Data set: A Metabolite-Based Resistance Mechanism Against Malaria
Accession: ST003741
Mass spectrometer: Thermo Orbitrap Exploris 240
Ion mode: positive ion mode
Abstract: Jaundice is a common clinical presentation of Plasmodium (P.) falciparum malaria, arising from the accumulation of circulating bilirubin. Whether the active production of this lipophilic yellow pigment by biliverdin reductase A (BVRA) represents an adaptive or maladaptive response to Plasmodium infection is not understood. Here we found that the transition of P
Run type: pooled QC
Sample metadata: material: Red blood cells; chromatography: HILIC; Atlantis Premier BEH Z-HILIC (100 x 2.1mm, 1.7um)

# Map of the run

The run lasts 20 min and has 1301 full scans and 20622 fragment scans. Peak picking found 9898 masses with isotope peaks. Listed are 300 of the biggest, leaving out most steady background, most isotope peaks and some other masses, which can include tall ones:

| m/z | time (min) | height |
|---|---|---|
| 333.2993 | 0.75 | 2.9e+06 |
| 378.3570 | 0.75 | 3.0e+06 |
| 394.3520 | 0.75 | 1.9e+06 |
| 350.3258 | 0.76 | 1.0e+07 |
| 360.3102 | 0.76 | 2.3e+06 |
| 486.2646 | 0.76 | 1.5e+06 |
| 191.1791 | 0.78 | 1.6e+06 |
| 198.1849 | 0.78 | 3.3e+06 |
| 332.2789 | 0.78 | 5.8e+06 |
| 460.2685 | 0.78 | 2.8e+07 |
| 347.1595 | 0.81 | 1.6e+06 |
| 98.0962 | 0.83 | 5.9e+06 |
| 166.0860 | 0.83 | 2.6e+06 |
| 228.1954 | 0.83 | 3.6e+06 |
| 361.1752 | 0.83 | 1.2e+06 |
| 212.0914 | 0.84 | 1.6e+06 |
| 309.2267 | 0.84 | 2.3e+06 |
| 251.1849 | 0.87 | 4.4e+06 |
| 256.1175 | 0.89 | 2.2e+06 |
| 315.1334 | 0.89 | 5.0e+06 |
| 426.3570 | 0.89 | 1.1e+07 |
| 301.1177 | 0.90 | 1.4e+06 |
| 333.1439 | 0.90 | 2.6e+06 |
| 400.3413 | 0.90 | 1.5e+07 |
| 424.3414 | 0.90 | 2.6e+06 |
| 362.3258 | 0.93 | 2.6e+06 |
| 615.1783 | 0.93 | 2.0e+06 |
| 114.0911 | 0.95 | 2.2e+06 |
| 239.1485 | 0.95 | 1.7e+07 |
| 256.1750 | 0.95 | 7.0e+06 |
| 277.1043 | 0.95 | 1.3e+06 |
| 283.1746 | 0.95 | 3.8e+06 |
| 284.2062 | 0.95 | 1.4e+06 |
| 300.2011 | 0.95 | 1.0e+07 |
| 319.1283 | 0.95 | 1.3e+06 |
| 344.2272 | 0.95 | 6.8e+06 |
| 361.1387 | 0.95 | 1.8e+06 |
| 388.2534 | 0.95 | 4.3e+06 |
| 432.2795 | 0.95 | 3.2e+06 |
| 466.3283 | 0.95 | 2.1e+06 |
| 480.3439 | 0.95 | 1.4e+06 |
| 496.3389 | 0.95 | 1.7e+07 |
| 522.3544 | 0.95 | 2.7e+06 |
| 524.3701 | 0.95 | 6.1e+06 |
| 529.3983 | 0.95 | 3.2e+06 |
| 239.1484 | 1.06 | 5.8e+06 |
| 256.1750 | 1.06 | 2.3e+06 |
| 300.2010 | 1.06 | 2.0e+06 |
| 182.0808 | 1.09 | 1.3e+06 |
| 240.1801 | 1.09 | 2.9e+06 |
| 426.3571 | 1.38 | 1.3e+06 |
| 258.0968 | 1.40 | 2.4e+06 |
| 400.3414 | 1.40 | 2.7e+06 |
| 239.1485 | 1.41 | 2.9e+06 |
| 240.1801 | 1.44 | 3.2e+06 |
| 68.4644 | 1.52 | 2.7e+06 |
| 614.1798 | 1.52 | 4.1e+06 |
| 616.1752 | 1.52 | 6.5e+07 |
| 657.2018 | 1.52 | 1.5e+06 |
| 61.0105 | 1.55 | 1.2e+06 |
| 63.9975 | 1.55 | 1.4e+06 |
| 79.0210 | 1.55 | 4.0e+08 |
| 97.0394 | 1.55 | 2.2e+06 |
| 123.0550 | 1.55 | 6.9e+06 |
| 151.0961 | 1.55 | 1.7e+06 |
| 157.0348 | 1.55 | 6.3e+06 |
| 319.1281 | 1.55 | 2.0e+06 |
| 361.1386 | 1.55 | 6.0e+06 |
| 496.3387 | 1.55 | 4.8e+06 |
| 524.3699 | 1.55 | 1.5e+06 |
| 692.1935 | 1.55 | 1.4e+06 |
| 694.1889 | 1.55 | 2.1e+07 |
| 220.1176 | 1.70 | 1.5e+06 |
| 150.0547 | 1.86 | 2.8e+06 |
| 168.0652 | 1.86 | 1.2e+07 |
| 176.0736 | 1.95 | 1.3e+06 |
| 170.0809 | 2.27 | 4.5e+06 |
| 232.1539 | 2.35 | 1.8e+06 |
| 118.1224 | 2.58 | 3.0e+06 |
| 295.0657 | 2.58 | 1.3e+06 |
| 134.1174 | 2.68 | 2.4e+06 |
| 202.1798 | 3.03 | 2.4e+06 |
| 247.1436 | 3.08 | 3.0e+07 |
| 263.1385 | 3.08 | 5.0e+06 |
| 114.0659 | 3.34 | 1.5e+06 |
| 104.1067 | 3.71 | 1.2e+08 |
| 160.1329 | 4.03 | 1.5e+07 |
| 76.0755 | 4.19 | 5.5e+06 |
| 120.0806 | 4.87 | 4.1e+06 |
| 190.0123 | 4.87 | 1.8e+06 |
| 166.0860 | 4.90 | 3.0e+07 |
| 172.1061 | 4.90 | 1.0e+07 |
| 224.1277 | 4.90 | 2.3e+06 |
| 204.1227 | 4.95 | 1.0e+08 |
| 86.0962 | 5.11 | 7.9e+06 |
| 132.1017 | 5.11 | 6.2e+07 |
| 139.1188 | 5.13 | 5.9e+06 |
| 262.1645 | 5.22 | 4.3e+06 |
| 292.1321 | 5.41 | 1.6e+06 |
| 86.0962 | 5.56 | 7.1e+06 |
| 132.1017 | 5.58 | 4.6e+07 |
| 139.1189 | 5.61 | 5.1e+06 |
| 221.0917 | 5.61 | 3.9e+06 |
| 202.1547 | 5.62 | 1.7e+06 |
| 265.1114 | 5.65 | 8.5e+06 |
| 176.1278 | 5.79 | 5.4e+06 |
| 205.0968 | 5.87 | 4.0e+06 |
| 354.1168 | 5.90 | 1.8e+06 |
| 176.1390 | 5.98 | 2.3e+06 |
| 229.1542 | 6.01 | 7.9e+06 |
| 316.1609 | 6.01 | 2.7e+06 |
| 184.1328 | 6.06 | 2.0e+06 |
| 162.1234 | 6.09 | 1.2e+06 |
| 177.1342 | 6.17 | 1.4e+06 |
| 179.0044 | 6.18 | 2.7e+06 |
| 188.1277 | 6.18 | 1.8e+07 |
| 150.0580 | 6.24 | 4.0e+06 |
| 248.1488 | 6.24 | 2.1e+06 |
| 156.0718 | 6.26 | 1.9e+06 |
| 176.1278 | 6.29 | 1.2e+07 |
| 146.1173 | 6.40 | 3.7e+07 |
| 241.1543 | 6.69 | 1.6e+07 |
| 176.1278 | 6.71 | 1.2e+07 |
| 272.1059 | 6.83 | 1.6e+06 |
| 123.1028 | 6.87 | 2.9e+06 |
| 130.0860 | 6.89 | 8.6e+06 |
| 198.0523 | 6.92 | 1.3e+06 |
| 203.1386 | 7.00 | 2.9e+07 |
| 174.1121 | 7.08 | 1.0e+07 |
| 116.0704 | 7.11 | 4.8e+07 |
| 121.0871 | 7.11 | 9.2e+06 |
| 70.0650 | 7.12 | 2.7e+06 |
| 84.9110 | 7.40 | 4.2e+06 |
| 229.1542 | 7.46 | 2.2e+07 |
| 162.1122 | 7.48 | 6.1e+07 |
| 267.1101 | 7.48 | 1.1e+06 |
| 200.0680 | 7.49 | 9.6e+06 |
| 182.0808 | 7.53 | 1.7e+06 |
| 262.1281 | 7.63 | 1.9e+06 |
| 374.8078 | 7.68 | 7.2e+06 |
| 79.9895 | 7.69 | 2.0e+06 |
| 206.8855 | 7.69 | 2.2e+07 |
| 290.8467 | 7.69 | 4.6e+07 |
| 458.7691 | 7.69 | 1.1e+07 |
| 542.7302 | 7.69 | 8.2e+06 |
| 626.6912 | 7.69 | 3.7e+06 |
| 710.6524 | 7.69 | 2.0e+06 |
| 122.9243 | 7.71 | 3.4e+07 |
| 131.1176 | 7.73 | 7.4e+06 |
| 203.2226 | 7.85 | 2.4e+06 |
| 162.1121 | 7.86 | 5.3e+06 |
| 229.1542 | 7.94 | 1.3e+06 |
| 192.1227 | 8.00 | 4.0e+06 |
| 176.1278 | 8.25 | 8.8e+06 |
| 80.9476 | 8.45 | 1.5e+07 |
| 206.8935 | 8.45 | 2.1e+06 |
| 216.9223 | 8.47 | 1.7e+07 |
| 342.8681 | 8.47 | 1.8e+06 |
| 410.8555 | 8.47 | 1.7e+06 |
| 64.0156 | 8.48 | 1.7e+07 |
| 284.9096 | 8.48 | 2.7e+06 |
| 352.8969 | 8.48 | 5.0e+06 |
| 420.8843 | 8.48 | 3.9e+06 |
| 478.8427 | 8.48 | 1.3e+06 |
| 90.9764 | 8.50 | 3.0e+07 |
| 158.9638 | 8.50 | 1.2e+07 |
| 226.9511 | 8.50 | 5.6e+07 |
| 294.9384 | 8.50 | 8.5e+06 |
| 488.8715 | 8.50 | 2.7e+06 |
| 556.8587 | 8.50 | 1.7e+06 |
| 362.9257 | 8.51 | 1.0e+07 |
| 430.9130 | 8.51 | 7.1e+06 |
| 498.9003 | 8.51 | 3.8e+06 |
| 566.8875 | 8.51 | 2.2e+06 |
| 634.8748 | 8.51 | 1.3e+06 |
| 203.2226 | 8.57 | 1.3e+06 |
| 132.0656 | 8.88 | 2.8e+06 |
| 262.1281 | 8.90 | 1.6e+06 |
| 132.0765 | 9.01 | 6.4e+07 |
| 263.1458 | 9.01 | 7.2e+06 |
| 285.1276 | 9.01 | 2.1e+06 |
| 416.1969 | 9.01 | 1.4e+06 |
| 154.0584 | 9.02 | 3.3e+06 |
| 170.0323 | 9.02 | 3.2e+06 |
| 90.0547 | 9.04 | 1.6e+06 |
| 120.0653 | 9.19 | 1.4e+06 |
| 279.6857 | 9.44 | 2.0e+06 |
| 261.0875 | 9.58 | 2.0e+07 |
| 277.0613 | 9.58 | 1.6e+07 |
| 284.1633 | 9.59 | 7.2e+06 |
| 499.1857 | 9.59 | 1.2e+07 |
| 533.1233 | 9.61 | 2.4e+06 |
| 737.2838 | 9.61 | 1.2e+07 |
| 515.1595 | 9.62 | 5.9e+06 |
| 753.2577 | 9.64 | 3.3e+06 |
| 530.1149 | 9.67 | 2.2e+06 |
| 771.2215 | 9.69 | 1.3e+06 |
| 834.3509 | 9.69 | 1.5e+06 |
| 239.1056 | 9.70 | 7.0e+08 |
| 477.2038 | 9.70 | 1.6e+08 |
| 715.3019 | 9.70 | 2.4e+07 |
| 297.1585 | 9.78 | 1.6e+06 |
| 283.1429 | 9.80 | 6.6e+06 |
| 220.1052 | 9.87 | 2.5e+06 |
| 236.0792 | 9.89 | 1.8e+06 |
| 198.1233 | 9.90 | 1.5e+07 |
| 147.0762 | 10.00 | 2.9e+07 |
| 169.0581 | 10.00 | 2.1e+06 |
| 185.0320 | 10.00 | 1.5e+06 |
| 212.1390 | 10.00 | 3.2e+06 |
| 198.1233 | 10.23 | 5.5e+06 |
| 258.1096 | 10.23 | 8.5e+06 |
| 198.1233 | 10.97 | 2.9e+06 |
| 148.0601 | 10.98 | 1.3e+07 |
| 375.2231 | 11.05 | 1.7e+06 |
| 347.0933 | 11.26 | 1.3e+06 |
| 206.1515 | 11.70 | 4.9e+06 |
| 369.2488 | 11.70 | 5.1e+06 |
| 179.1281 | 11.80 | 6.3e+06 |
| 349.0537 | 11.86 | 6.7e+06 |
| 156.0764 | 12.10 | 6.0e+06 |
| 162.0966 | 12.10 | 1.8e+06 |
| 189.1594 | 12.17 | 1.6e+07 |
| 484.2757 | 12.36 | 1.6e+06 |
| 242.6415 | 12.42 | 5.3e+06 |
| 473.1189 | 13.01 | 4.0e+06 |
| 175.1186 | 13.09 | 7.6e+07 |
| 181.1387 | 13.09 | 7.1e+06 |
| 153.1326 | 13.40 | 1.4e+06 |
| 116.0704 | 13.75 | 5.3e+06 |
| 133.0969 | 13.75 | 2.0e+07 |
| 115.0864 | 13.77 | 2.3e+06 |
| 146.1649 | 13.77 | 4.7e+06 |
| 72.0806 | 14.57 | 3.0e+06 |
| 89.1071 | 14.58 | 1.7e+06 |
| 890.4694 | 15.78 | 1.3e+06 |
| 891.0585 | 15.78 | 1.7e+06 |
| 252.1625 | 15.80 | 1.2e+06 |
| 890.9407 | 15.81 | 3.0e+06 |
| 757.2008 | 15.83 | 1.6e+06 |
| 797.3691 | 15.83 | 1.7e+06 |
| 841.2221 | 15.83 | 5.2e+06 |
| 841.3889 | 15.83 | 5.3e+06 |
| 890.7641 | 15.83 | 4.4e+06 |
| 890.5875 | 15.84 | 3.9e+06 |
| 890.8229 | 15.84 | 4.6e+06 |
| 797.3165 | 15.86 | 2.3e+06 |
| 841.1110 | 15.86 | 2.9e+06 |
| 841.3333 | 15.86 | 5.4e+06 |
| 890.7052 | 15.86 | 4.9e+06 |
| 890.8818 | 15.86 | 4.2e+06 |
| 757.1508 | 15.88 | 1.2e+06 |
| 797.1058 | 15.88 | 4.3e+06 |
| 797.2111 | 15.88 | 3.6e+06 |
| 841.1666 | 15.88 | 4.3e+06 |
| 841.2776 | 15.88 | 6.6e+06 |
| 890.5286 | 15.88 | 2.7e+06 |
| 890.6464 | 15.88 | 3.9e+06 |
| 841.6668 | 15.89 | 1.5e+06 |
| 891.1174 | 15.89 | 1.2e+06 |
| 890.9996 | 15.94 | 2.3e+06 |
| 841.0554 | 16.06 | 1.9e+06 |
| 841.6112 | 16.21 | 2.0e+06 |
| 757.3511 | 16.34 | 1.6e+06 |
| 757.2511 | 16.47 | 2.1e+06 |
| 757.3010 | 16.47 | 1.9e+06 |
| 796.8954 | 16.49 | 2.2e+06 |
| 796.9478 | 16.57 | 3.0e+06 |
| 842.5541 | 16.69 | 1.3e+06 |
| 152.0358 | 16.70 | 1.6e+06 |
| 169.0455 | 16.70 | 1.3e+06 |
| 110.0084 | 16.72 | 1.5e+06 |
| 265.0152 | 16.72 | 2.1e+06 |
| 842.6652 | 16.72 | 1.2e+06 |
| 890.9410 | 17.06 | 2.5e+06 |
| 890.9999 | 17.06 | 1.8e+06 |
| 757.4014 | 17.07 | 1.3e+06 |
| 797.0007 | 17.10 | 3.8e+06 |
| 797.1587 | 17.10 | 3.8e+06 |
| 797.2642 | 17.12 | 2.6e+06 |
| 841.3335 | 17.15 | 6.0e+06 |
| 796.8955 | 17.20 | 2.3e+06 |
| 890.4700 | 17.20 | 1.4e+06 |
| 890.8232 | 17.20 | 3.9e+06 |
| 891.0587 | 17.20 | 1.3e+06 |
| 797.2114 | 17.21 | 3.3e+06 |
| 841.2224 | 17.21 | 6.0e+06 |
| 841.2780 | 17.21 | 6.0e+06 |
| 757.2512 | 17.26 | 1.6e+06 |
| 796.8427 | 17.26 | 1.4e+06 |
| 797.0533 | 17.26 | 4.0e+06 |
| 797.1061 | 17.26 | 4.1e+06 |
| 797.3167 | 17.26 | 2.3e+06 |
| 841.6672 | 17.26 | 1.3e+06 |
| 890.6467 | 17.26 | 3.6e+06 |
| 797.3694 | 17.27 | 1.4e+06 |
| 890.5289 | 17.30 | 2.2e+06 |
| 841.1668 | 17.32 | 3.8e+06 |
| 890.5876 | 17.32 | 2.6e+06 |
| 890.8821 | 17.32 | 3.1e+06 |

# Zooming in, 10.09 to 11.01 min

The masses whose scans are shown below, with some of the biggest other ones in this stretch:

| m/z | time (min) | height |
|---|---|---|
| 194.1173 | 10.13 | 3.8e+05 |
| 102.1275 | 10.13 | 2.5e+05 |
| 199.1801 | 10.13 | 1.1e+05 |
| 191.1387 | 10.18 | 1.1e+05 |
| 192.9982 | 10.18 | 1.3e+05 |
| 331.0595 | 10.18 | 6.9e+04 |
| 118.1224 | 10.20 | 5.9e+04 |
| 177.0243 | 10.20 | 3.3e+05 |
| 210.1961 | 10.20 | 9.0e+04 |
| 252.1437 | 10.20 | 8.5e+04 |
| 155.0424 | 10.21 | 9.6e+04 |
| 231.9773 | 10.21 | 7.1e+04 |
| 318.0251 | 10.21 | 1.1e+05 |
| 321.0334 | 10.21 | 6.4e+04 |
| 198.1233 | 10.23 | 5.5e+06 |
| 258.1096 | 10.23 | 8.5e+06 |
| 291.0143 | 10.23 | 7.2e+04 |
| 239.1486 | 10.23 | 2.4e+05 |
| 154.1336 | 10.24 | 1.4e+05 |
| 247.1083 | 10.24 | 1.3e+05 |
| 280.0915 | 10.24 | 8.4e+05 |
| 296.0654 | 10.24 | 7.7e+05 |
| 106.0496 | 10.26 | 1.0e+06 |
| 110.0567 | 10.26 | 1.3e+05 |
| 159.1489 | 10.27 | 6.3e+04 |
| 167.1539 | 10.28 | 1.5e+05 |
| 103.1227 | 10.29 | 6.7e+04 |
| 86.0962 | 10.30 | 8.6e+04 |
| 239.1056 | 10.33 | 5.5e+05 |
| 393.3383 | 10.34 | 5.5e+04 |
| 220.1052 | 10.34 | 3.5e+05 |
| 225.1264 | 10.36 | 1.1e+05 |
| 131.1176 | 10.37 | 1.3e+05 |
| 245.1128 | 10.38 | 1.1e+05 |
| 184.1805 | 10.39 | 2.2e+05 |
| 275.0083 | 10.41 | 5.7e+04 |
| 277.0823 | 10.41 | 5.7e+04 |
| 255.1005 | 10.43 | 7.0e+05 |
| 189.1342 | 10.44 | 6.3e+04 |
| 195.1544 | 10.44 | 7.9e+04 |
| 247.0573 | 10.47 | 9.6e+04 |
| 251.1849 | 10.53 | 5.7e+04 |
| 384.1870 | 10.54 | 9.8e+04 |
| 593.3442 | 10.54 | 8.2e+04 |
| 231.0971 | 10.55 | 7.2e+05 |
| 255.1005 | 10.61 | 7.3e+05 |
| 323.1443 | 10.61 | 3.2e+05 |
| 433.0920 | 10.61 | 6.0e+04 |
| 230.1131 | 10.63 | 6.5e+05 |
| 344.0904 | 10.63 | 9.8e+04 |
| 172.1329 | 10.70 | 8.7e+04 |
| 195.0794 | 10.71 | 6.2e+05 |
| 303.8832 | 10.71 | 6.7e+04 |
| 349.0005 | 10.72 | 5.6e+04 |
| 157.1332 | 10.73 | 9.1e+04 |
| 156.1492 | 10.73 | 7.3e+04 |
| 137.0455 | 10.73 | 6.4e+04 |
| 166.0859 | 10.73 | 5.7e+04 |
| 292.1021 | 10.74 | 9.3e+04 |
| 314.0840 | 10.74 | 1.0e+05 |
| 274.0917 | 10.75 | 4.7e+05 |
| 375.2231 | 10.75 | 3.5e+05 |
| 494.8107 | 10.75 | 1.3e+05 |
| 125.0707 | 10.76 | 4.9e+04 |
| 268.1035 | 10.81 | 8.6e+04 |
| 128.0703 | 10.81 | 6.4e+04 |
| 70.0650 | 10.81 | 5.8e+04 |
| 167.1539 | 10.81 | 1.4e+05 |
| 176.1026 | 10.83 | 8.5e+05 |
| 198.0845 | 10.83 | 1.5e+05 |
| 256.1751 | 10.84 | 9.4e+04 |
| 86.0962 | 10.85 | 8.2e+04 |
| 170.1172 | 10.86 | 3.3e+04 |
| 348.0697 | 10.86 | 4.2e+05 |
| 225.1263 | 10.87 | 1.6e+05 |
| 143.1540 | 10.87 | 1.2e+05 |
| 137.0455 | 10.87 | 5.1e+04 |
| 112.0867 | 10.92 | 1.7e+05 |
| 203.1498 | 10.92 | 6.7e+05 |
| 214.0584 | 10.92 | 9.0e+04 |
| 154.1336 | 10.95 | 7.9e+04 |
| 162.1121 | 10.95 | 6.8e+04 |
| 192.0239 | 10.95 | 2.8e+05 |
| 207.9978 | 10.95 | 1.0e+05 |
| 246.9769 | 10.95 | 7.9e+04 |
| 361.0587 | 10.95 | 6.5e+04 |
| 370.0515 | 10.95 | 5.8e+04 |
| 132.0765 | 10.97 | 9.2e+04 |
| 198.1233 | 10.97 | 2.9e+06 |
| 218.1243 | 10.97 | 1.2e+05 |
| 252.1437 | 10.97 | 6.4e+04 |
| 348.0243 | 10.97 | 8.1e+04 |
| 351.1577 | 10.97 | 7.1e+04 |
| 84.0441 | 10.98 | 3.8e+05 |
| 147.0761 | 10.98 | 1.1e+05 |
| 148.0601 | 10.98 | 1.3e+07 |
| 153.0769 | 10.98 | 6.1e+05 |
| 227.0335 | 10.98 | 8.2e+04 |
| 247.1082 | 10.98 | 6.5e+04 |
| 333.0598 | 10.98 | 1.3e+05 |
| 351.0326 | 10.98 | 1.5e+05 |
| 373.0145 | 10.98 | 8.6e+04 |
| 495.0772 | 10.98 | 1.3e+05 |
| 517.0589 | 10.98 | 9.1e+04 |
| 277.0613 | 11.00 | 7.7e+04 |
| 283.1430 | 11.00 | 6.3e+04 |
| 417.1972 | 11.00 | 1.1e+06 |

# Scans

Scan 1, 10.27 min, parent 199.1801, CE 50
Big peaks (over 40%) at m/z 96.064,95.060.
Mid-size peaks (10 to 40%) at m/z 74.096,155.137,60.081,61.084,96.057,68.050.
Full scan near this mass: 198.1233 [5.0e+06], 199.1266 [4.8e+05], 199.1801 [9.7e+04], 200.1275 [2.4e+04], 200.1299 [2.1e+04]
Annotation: Tentative composition C11H23N2O+. (p = 0.54) The spectrum may be mixed.
Fragment ions:
  m/z 60.081 C3H10N+
  m/z 68.050 C4H6N+
  m/z 74.096 C4H12N+
  m/z 95.060 C5H7N2+

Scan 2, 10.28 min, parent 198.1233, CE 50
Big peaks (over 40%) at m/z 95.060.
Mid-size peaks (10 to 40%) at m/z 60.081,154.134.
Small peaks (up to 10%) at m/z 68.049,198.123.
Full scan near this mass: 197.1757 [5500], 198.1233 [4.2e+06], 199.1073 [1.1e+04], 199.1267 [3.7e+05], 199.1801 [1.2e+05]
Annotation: [M+H]+ of C9H15N3O2, probably Hercynine, C[N+](C)(C)C(Cc1cnc[nH]1)C(=O)[O-]. (p = 0.71). Class: Carboxylic acids and derivatives.
Structure candidates for C9H15N3O2 [M+H]+, most likely first:
  71% Hercynine, C[N+](C)(C)C(Cc1cnc[nH]1)C(=O)[O-]
  29% other
Fragment ions:
  m/z 60.081 C3H10N+ protonated trimethylamine
  m/z 68.049 C4H6N+
  m/z 95.060 C5H7N2+
  m/z 154.134 C8H16N3+ (loss of CO2)
  m/z 198.123 C9H16N3O2+ (precursor)

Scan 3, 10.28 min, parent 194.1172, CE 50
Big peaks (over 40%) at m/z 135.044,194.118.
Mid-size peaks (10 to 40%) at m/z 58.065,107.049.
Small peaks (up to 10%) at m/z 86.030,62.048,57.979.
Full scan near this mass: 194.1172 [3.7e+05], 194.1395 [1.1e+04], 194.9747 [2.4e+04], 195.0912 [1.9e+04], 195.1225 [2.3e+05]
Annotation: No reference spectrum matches. No formula scored well. Neutral losses: C3H9N to 135.044. Fragments with one fitting formula: 107.049 C7H7O+, 58.065 C3H8N+.

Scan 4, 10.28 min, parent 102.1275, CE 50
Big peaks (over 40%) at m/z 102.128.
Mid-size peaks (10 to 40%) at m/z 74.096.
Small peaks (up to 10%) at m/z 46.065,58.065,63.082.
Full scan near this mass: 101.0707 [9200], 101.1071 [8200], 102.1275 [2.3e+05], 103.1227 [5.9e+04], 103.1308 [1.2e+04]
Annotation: [M+H]+ of C6H15N, probably Triethylamine, CCN(CC)CC. (p = 0.71). Class: Organonitrogen compounds.
Structure candidates for C6H15N [M+H]+, most likely first:
  71% Triethylamine, CCN(CC)CC
  29% other
Fragment ions:
  m/z 46.065 C2H8N+ (loss of C4H8)
  m/z 58.065 C3H8N+ (loss of C3H8)
  m/z 74.096 C4H12N+ (loss of C2H4)
  m/z 102.128 C6H16N+ (precursor)

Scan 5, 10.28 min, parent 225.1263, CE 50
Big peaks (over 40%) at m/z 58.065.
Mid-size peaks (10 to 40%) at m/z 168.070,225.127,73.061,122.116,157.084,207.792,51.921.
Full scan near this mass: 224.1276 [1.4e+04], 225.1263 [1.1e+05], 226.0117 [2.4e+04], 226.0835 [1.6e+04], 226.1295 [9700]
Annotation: Composition C8H21N2O3S+; not identified further. A better scan would help confirm this.

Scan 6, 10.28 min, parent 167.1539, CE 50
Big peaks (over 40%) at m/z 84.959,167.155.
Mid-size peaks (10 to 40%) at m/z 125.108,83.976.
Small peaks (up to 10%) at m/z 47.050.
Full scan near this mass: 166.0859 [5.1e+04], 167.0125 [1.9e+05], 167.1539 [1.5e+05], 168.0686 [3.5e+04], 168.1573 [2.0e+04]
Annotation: Likely inorganic or metal-containing ion. A better scan would help confirm this. (p = 0.78) The spectrum may be mixed.

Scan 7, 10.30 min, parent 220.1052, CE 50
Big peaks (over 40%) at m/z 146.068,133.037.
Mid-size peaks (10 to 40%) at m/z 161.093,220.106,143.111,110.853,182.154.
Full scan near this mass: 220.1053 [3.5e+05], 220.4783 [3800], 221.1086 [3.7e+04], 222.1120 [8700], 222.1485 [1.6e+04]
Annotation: Tentatively Hercynine, C[N+](C)(C)C(Cc1cnc[nH]1)C(=O)[O-] (C9H15N3O2, [M+Na]+). (p = 0.55). Class: Carboxylic acids and derivatives.
Structure candidates for C9H15N3O2 [M+Na]+, most likely first:
  55% Hercynine, C[N+](C)(C)C(Cc1cnc[nH]1)C(=O)[O-]
  45% other
Fragment ions:
  m/z 133.037 C5H6N2NaO+ (loss of C4H9NO)
  m/z 146.068 C6H9N3Na+ (loss of C3H6O2)
  m/z 220.106 C9H15N3NaO2+ (precursor)

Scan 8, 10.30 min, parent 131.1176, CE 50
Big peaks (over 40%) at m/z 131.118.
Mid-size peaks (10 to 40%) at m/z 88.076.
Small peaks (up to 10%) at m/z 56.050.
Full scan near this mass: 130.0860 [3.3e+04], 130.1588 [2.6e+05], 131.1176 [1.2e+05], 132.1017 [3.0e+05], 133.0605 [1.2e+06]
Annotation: C6H15N2O+; most likely C6H14N2O as [M+H]+. No structure assigned. A better scan would help confirm this. (p = 0.80).
Structure candidates for C6H14N2O [M+H]+, most likely first:
  14% 1-Piperazineethanol, OCCN1CCNCC1
  86% other
Fragment ions:
  m/z 56.050 C3H6N+ (loss of C3H9NO)
  m/z 88.076 C4H10NO+ (loss of C2H5N)
  m/z 131.118 C6H15N2O+ (precursor)

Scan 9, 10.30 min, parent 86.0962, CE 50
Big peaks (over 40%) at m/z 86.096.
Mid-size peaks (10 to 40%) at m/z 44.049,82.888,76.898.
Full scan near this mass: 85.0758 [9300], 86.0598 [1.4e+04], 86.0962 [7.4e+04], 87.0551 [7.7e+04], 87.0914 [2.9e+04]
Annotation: Composition C5H12N+; not identified further. Possibly formed in the source.

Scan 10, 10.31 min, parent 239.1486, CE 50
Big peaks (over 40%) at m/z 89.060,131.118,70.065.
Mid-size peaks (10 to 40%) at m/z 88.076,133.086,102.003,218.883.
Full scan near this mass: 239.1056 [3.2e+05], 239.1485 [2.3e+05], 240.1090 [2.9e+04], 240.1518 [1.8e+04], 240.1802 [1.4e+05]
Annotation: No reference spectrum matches. No formula scored well. Fragments with one fitting formula: 133.086 C6H13O3+, 131.118 C6H15N2O+, 89.060 C4H9O2+, 88.076 C4H10NO+, 70.065 C4H8N+. Commonly read as 133.086 (polyethylene glycol unit), 89.060 (polyethylene glycol unit), 70.065 (proline immonium), though other structures fit. The spectrum may be mixed.

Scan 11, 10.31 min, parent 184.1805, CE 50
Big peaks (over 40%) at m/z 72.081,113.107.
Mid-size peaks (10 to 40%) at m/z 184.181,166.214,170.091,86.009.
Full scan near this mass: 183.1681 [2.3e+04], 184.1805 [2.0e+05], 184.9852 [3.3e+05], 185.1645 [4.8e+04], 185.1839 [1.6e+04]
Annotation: C10H22N3+; most likely C10H21N3 as [M+H]+. No structure assigned. (p = 0.74).
Fragment ions:
  m/z 72.081 C4H10N+
  m/z 113.107 C6H13N2+ (loss of C4H9N)
  m/z 184.181 C10H22N3+ (precursor)

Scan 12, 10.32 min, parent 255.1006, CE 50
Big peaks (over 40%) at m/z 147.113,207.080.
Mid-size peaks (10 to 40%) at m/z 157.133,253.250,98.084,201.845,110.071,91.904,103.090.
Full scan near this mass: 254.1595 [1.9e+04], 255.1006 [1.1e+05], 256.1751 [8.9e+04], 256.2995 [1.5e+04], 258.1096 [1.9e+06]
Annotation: C8H19N2O5S+; most likely C8H18N2O5S as [M+H]+. No structure assigned. A better scan would help confirm this. (p = 0.81).
Structure candidates for C8H18N2O5S [M+H]+, most likely first:
  17% O=S(=O)(O)CC[N+]1([O-])CCN(CCO)CC1 (in silico)
  83% other
Fragment ions:
  m/z 147.113 C6H15N2O2+
  m/z 157.133 C8H17N2O+ (loss of H2O4S)
  m/z 207.080 C7H15N2O3S+ (loss of CH4O2)

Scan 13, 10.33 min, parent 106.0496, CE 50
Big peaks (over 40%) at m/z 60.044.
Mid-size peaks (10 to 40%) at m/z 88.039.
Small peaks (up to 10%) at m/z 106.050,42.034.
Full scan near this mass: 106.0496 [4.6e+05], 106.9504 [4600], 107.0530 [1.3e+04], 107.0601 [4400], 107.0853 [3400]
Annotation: [M+H]+ of C3H7NO3, probably SERINE, NC(CO)C(=O)O. (p = 0.85).
Structure candidates for C3H7NO3 [M+H]+, most likely first:
  85% SERINE, NC(CO)C(=O)O
  15% other
Fragment ions:
  m/z 42.034 C2H4N+ (loss of CH2O2 + H2O)
  m/z 60.044 C2H6NO+ (loss of CH2O2)
  m/z 88.039 C3H6NO2+ (loss of H2O)
  m/z 106.050 C3H8NO3+ (precursor)

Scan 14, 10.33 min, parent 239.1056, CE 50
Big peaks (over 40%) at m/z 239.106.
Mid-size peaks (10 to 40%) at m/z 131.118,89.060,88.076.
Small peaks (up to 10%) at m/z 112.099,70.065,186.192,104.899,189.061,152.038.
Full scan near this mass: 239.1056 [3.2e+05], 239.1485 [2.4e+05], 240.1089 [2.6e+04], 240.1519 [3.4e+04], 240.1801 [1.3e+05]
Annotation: [M+H]+ of C8H18N2O4S, probably 4-(2-Hydroxyethyl)-1-piperazineethanesulfonic acid, O=S(=O)(O)CCN1CCN(CCO)CC1. (p = 0.79). Class: Diazinanes.
Structure candidates for C8H18N2O4S [M+H]+, most likely first:
  79% 4-(2-Hydroxyethyl)-1-piperazineethanesulfonic acid, O=S(=O)(O)CCN1CCN(CCO)CC1
  21% other
Fragment ions:
  m/z 70.065 C4H8N+
  m/z 88.076 C4H10NO+
  m/z 89.060 C4H9O2+
  m/z 131.118 C6H15N2O+ from *N1CCN(CCO)CC1
  m/z 152.038 C4H10NO3S+ (loss of C4H9NO)
  m/z 239.106 C8H19N2O4S+ (precursor)

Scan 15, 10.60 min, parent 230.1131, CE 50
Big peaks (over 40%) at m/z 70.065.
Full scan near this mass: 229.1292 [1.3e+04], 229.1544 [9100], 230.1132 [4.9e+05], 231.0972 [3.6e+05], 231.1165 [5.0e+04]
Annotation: Composition C9H16N3O4+; not identified further. (p = 0.97). Class: Carboxylic acids and derivatives.
Structure candidates for C9H15N3O4 [M+H]+, most likely first:
  16% Pro-Gly-Gly, O=C(O)CNC(=O)CNC(=O)C1CCCN1
  84% other
Fragment ions:
  m/z 70.065 C4H8N+

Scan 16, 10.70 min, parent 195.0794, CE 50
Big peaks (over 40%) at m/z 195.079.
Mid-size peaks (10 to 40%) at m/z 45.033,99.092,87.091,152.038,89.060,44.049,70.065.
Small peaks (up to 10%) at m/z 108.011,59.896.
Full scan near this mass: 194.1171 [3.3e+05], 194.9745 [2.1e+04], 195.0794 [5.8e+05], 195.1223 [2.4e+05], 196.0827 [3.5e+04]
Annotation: Composition C6H15N2O3S+; not identified further. (p = 1.00). Class: Diazinanes. Possibly formed in the source.
Fragment ions:
  m/z 44.049 C2H6N+
  m/z 45.033 C2H5O+
  m/z 70.065 C4H8N+
  m/z 87.091 C4H11N2+
  m/z 89.060 C4H9O2+
  m/z 99.092 C5H11N2+ (loss of CH4O3S)
  m/z 108.011 C2H6NO2S+ (loss of C4H9NO)
  m/z 152.038 C4H10NO3S+ (loss of C2H5N)
  m/z 195.079 C6H15N2O3S+ (precursor)

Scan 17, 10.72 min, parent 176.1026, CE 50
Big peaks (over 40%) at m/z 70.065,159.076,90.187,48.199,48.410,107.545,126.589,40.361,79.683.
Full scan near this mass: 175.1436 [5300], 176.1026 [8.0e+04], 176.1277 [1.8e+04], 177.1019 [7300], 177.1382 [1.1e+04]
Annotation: C6H14N3O3+; most likely C6H13N3O3 as [M+H]+. No structure assigned. Some main peaks are unassigned, so the spectrum may be mixed.

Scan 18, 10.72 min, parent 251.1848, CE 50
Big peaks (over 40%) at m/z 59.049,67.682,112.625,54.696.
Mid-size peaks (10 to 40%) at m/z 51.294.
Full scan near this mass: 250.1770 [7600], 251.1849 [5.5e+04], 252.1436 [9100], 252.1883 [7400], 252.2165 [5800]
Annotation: Composition C12H27O5+; not identified further. A better scan would help confirm this. Some main peaks are unassigned, so the spectrum may be mixed.

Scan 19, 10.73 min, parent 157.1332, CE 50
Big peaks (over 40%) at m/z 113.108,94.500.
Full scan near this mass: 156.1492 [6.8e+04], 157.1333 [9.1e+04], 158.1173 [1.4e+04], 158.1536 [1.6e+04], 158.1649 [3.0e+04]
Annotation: C8H17N2O+; most likely C8H16N2O as [M+H]+. No structure assigned. A better scan would help confirm this. (p = 0.82).
Fragment ions:
  m/z 113.108 C6H13N2+ (loss of C2H4O)

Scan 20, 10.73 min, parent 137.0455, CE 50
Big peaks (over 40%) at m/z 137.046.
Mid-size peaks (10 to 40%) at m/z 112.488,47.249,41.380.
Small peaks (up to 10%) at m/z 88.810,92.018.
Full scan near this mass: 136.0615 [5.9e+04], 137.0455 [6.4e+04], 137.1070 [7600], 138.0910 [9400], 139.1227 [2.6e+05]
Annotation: Composition C5H5N4O+; not identified further. A better scan would help confirm this.

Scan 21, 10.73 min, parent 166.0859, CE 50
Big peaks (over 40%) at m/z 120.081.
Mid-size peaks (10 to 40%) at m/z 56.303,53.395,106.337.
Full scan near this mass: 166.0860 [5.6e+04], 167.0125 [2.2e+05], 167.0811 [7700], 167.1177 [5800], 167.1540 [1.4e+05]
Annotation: C9H12NO2+; most likely C9H11NO2 as [M+H]+. No structure assigned. A better scan would help confirm this. (p = 0.78).
Structure candidates for C9H11NO2 [M+H]+, most likely first:
  13% Phenylalanine, NC(Cc1ccccc1)C(=O)O
  87% other
Fragment ions:
  m/z 120.081 C8H10N+ (loss of CH2O2)

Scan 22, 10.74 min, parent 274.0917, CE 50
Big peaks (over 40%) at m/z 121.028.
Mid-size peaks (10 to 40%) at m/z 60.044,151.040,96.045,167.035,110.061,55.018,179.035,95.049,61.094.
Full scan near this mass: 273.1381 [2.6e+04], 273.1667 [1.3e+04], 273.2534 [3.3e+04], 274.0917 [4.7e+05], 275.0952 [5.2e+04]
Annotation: Tentatively 5-N-Acetyl-2-deoxy-2,3-didehydro-neuraminic acid, CC(=O)NC1C(O)C=C(C(=O)O)OC1C(O)C(O)CO (C11H17NO8, [M+H-H2O]+). (p = 0.69). Class: Carboxylic acids and derivatives.
Structure candidates for C11H17NO8 [M+H-H2O]+, most likely first:
  69% 5-N-Acetyl-2-deoxy-2,3-didehydro-neuraminic acid, CC(=O)NC1C(O)C=C(C(=O)O)OC1C(O)C(O)CO
  4% CC(=O)NC1C2CC(O)(OC1C(O)C(O)CO)C(=O)O2
  27% other
Fragment ions:
  m/z 55.018 C3H3O+
  m/z 60.044 C2H6NO+
  m/z 95.049 C6H7O+
  m/z 96.045 C5H6NO+
  m/z 110.061 C6H8NO+
  m/z 121.028 C7H5O2+
  m/z 151.040 C8H7O3+

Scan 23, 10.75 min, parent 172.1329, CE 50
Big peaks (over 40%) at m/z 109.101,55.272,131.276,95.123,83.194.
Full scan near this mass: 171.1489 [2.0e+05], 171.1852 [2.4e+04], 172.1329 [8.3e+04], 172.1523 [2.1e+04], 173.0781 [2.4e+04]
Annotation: Composition C9H18NO2+; not identified further. A better scan would help confirm this. Some main peaks are unassigned, so the spectrum may be mixed.

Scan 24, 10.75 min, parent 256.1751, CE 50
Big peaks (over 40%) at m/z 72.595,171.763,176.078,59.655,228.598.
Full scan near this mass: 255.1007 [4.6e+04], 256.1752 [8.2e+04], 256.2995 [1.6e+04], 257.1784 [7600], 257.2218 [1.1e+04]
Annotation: Tentative composition C10H26NO6+. This ion alone may not settle the call. Some main peaks are unassigned, so the spectrum may be mixed.

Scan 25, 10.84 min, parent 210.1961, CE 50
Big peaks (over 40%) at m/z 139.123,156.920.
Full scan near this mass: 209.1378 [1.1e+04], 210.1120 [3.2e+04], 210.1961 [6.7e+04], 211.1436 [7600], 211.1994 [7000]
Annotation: Composition C12H24N3+; not identified further. A better scan would help confirm this. (p = 0.95).
Fragment ions:
  m/z 139.123 C8H15N2+ (loss of C4H9N)

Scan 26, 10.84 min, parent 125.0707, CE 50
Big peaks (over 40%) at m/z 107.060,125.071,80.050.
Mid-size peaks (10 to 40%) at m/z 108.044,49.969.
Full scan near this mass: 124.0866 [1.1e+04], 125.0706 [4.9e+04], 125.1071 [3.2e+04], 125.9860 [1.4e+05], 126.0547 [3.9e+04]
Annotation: Tentatively 2,4-diaminophenol, Nc1ccc(O)c(N)c1 (C6H8N2O, [M+H]+). (p = 0.65). Class: Phenols.
Structure candidates for C6H8N2O [M+H]+, most likely first:
  65% 2,4-diaminophenol, Nc1ccc(O)c(N)c1
  3% 2,6-diiminocyclohex-3-en-1-ol, N=C1C=CCC(=N)C1O
  32% other
Fragment ions:
  m/z 80.050 C5H6N+ (loss of CH3NO)
  m/z 107.060 C6H7N2+ (loss of H2O)
  m/z 108.044 C6H6NO+ (loss of NH3)
  m/z 125.071 C6H9N2O+ (precursor)

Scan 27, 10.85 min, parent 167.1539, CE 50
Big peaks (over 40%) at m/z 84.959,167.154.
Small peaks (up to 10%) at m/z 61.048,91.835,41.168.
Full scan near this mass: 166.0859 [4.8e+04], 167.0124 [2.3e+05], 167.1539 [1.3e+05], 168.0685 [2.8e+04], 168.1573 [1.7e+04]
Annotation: Likely inorganic or metal-containing ion. A better scan would help confirm this. (p = 0.78) The spectrum may be mixed.

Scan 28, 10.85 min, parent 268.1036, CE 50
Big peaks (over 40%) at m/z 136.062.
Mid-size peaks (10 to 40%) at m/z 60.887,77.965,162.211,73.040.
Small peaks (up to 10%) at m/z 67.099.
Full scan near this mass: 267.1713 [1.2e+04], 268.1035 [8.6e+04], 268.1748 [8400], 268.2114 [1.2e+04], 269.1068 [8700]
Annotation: Tentative composition C10H14N5O4+. (p = 0.87).
Structure candidates for C10H13N5O4 [M+H]+, most likely first:
  14% 2-(hydroxymethyl)-5-(2-imino-1H-purin-9-yl)oxolane-3,4-diol, N=c1nc2c(c[nH]1)ncn2C1OC(CO)C(O)C1O
  6% Adenosine, Nc1ncnc2c1ncn2C1OC(CO)C(O)C1O
  4% 2-(6-aminopurin-9-yl)oxane-3,4,5-triol, Nc1ncnc2c1ncn2C1OCC(O)C(O)C1O
  76% other
Fragment ions:
  m/z 73.040 C2H5N2O+
  m/z 136.062 C5H6N5+

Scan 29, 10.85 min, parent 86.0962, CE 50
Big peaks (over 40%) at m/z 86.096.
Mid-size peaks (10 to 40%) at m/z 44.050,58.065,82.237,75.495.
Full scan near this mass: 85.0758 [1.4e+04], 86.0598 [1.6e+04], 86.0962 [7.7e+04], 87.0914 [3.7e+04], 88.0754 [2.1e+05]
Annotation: Composition C5H12N+; not identified further. Possibly formed in the source. (p = 0.99).
Fragment ions:
  m/z 44.050 C2H6N+ (loss of C3H6)
  m/z 58.065 C3H8N+ (loss of C2H4)
  m/z 86.096 C5H12N+ (precursor)

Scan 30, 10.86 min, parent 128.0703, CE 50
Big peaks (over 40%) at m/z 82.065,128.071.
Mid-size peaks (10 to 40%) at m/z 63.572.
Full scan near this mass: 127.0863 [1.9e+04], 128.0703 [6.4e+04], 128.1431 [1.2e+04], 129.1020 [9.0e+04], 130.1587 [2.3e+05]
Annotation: Composition C6H10NO2+; not identified further. A better scan would help confirm this. (p = 0.98).
Structure candidates, most likely first:
  28% O=C(O)C1=NCCCC1 as [M+H]+
  6% Isoguvacine, O=C(O)C1=CCNCC1 as [M+H]+
  4% O=C(O)C1CCC(O)CN1 as [M+H-H2O]+
  4% 4-Methylene-proline, C=C1CNC(C(=O)O)C1 as [M+H]+
  58% other
Fragment ions:
  m/z 82.065 C5H8N+ (loss of CH2O2)
  m/z 128.071 C6H10NO2+ (precursor)

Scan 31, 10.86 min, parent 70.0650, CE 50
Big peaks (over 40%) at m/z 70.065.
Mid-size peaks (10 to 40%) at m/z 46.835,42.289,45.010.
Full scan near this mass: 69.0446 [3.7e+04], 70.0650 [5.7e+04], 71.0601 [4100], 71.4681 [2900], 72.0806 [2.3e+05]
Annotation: Tentative composition C4H8N+. A better scan would help confirm this.

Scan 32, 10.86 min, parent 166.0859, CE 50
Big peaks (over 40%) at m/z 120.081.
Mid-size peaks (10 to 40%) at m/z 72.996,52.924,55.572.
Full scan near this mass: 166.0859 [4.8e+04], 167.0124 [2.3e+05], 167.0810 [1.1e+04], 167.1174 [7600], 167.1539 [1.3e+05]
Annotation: C9H12NO2+; most likely C9H11NO2 as [M+H]+. No structure assigned. (p = 0.83).
Structure candidates for C9H11NO2 [M+H]+, most likely first:
  14% Phenylalanine, NC(Cc1ccccc1)C(=O)O
  86% other
Fragment ions:
  m/z 120.081 C8H10N+ (loss of CH2O2)

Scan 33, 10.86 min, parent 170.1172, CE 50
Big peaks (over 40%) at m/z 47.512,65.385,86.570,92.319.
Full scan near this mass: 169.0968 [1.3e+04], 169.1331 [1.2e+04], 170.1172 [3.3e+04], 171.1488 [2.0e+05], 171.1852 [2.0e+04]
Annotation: Tentative composition C9H16NO2+. A better scan would help confirm this. Some main peaks are unassigned, so the spectrum may be mixed.

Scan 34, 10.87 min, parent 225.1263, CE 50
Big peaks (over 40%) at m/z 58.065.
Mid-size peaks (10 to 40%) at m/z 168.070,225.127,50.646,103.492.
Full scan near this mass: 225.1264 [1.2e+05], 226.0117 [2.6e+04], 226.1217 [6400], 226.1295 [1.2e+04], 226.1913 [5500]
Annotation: Composition C8H21N2O3S+; not identified further. (p = 0.99).
Fragment ions:
  m/z 58.065 C3H8N+
  m/z 168.070 C5H14NO3S+ (loss of C3H7N)
  m/z 225.127 C8H21N2O3S+ (precursor)

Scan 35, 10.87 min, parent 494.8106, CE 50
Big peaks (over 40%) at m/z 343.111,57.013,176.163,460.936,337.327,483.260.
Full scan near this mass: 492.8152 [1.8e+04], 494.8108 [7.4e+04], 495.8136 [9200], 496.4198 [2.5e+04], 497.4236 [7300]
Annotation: Likely inorganic or metal-containing ion. A better scan would help confirm this. (p = 0.78)

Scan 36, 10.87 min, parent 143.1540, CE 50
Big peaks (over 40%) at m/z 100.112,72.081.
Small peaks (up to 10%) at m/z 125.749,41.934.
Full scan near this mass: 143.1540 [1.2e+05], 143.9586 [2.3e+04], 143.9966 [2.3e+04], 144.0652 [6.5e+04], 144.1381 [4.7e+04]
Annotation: Composition C8H19N2+; not identified further. (p = 1.00).
Fragment ions:
  m/z 72.081 C4H10N+ (loss of C4H9N)
  m/z 100.112 C6H14N+ (loss of C2H5N)

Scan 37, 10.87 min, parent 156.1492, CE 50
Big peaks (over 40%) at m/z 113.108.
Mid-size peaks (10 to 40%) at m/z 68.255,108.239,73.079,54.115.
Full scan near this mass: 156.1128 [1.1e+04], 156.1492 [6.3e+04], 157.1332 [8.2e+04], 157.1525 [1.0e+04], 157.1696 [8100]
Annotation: Composition C8H18N3+; not identified further. A better scan would help confirm this. Some main peaks are unassigned, so the spectrum may be mixed.

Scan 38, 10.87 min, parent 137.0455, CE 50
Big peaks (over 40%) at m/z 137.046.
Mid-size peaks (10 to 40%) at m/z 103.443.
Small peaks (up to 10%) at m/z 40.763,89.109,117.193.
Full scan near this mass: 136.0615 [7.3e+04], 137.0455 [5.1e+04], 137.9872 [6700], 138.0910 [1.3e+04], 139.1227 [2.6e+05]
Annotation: Composition C5H5N4O+; not identified further. A better scan would help confirm this.

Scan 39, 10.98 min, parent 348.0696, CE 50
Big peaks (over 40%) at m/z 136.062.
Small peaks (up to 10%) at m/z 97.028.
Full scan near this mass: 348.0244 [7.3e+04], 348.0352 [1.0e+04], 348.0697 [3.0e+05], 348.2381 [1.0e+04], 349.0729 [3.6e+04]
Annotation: [M+H]+ of C10H14N5O7P; a weak lead is adenosine 5'-monophosphate, Nc1ncnc2c1ncn2C1OC(COP(=O)(O)O)C(O)C1O or something close to it. (p = 0.53).
Structure candidates for C10H14N5O7P [M+H]+, most likely first:
  43% adenosine 5'-monophosphate, Nc1ncnc2c1ncn2C1OC(COP(=O)(O)O)C(O)C1O
  11% 2'-Deoxyguanosine 5'-monophosphate, Nc1nc(O)c2ncn(C3CC(O)C(COP(=O)(O)O)O3)c2n1
  9% 2'-Adenylic acid, Nc1ncnc2c1ncn2C1OC(CO)C(O)C1OP(=O)(O)O
  37% other
Fragment ions:
  m/z 97.028 C5H5O2+
  m/z 136.062 C5H6N5+

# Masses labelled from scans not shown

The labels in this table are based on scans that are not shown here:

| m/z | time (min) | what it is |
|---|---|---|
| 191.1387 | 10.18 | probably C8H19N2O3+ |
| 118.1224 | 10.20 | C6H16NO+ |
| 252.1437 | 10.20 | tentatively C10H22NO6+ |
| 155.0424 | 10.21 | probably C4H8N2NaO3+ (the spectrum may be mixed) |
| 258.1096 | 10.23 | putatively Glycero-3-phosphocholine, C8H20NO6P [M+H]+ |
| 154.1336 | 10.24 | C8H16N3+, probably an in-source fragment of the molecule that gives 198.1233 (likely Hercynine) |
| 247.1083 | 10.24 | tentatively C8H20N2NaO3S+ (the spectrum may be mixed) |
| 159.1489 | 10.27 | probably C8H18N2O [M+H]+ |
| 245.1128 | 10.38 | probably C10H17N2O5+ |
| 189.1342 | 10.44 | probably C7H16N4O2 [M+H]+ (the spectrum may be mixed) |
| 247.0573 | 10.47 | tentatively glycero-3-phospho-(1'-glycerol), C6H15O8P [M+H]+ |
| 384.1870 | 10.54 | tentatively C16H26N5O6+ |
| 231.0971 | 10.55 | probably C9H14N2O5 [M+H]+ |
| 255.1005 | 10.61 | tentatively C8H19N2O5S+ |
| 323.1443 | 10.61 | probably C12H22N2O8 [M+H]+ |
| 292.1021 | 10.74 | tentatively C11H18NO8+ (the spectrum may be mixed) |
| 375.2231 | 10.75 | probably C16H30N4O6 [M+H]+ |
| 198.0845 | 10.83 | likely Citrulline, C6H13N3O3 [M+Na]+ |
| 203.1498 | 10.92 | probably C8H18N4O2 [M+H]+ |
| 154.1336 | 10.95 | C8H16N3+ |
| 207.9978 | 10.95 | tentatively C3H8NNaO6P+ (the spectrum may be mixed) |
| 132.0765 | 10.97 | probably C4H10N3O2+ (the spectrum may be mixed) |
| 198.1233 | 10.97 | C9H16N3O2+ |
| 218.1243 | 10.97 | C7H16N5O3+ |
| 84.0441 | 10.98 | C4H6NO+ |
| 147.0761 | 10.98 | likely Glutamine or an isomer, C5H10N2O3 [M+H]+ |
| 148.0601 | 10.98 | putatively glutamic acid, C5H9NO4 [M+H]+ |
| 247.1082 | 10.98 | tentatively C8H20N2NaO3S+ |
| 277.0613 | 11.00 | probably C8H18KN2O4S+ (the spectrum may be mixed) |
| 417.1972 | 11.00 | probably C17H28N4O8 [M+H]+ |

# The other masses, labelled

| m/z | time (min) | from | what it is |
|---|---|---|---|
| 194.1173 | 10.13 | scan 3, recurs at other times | unassigned (perhaps background, or a peak's tail) |
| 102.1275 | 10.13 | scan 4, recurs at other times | likely Triethylamine, C6H15N [M+H]+, usually a lab contaminant (perhaps background, or a peak's tail) |
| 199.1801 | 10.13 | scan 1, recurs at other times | tentatively C11H23N2O+ (the spectrum may be mixed) (perhaps background, or a peak's tail) |
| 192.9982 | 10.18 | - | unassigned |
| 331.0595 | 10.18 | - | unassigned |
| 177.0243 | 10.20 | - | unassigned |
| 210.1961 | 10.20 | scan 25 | probably C12H24N3+ |
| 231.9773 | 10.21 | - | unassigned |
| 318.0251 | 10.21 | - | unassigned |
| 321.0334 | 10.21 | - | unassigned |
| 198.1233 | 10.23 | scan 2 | likely Hercynine, C9H15N3O2 [M+H]+ |
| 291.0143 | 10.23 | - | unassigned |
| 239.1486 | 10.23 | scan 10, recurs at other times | unassigned (perhaps background, or a peak's tail) |
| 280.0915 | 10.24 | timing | probably [M+Na]+ of the molecule that gives 258.1096 (putatively Glycero-3-phosphocholine) |
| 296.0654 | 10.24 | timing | probably [M+K]+ of the molecule that gives 258.1096 (putatively Glycero-3-phosphocholine) |
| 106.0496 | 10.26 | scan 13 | likely SERINE, C3H7NO3 [M+H]+ |
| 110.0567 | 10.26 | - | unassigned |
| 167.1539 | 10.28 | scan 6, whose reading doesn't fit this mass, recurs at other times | unassigned (perhaps background, or a peak's tail) |
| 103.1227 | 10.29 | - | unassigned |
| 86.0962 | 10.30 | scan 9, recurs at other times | probably C5H12N+ (perhaps background, or a peak's tail) |
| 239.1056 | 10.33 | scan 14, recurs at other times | likely 4-(2-Hydroxyethyl)-1-piperazineethanesulfonic acid, C8H18N2O4S [M+H]+, usually a lab contaminant (perhaps background, or a peak's tail) |
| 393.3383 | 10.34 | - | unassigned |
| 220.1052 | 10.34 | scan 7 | tentatively Hercynine, C9H15N3O2 [M+Na]+ |
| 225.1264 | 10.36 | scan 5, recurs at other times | probably C8H21N2O3S+ (perhaps background, or a peak's tail) |
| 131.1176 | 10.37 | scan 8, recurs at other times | probably C6H14N2O [M+H]+ (perhaps background, or a peak's tail) |
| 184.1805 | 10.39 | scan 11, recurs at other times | probably C10H21N3 [M+H]+ (perhaps background, or a peak's tail) |
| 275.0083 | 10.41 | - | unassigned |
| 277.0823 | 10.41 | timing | probably [M+Na]+ of the molecule that gives 255.1005 (C8H18N2O5S) |
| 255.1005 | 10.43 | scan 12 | probably C8H18N2O5S [M+H]+ |
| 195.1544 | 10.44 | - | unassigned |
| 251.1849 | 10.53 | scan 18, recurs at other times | probably C12H27O5+ (the spectrum may be mixed) (perhaps background, or a peak's tail) |
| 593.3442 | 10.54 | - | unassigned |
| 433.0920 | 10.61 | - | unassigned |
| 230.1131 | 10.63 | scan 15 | C9H16N3O4+ |
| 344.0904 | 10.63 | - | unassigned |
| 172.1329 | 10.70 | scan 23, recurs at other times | probably C9H18NO2+ (the spectrum may be mixed) (perhaps background, or a peak's tail) |
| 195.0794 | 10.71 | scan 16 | C6H15N2O3S+ |
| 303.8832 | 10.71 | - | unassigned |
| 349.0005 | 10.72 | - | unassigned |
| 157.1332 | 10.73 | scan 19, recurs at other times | probably C8H16N2O [M+H]+ (perhaps background, or a peak's tail) |
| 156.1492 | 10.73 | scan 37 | probably C8H18N3+ (the spectrum may be mixed) |
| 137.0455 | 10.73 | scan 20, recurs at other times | probably C5H5N4O+ (perhaps background, or a peak's tail) |
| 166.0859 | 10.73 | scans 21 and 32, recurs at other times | probably C9H11NO2 [M+H]+ (perhaps background, or a peak's tail) |
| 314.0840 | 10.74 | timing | probably [M+Na]+ of the molecule that gives 274.0917 (C11H17NO8) |
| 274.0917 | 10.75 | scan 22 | tentatively 5-N-Acetyl-2-deoxy-2,3-didehydro-neuraminic acid, C11H17NO8 [M+H-H2O]+ |
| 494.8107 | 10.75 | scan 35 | probably an inorganic or metal-containing ion |
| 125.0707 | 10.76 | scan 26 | tentatively 2,4-diaminophenol, C6H8N2O [M+H]+ |
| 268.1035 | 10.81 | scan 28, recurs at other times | tentatively C10H14N5O4+ (perhaps background, or a peak's tail) |
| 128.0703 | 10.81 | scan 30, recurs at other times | probably C6H10NO2+ (perhaps background, or a peak's tail) |
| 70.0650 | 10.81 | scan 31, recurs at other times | tentatively C4H8N+ (perhaps background, or a peak's tail) |
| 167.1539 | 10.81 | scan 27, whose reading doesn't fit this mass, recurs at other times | unassigned (perhaps background, or a peak's tail) |
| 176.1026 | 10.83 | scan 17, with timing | probably [M+H]+ of the molecule that gives 198.0845 (likely Citrulline) |
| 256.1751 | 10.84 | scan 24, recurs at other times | tentatively C10H26NO6+ (the spectrum may be mixed) (perhaps background, or a peak's tail) |
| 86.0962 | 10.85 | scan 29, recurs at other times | C5H12N+ (perhaps background, or a peak's tail) |
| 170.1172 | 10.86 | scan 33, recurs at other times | tentatively C9H16NO2+ (the spectrum may be mixed) (perhaps background, or a peak's tail) |
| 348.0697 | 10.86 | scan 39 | tentatively adenosine 5'-monophosphate or an isomer, C10H14N5O7P [M+H]+ |
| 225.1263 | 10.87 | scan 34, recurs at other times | C8H21N2O3S+ (perhaps background, or a peak's tail) |
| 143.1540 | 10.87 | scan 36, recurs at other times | C8H19N2+ (perhaps background, or a peak's tail) |
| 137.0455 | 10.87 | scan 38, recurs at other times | probably C5H5N4O+ (perhaps background, or a peak's tail) |
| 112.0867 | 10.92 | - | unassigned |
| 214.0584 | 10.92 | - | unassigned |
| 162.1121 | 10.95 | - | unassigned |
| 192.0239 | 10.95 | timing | probably [M+2Na-H]+ of the molecule that gives 148.0601 (putatively glutamic acid) |
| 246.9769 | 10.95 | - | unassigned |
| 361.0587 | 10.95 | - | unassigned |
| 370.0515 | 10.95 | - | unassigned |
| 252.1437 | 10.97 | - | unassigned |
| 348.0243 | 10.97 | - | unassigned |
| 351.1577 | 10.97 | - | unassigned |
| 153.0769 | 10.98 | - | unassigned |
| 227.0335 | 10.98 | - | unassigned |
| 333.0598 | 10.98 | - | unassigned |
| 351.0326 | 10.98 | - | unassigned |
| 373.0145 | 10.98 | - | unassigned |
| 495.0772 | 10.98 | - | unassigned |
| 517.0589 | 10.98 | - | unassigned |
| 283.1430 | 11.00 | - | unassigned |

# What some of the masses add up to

- At 10.23 min, 2 masses probably come from one molecule, likely Hercynine (C9H15N3O2): 198.1233 [M+H]+ and 154.1336 fragment.
- At 10.23 min, 3 masses probably come from one molecule, putatively Glycero-3-phosphocholine (C8H20NO6P): 258.1096 [M+H]+, 280.0915 [M+Na]+ and 296.0654 [M+K]+.
- At 10.43 min, 2 masses probably come from one molecule, C8H18N2O5S: 255.1005 [M+H]+ and 277.0823 [M+Na]+.
- At 10.75 min, 2 masses probably come from one molecule, tentatively 5-N-Acetyl-2-deoxy-2,3-didehydro-neuraminic acid (C11H17NO8): 274.0917 [M+H-H2O]+ and 314.0840 [M+Na]+.
- At 10.83 min, 2 masses probably come from one molecule, likely Citrulline (C6H13N3O3): 198.0845 [M+Na]+ and 176.1026 [M+H]+.
- At 10.98 min, 2 masses probably come from one molecule, putatively glutamic acid (C5H9NO4): 148.0601 [M+H]+ and 192.0239 [M+2Na-H]+.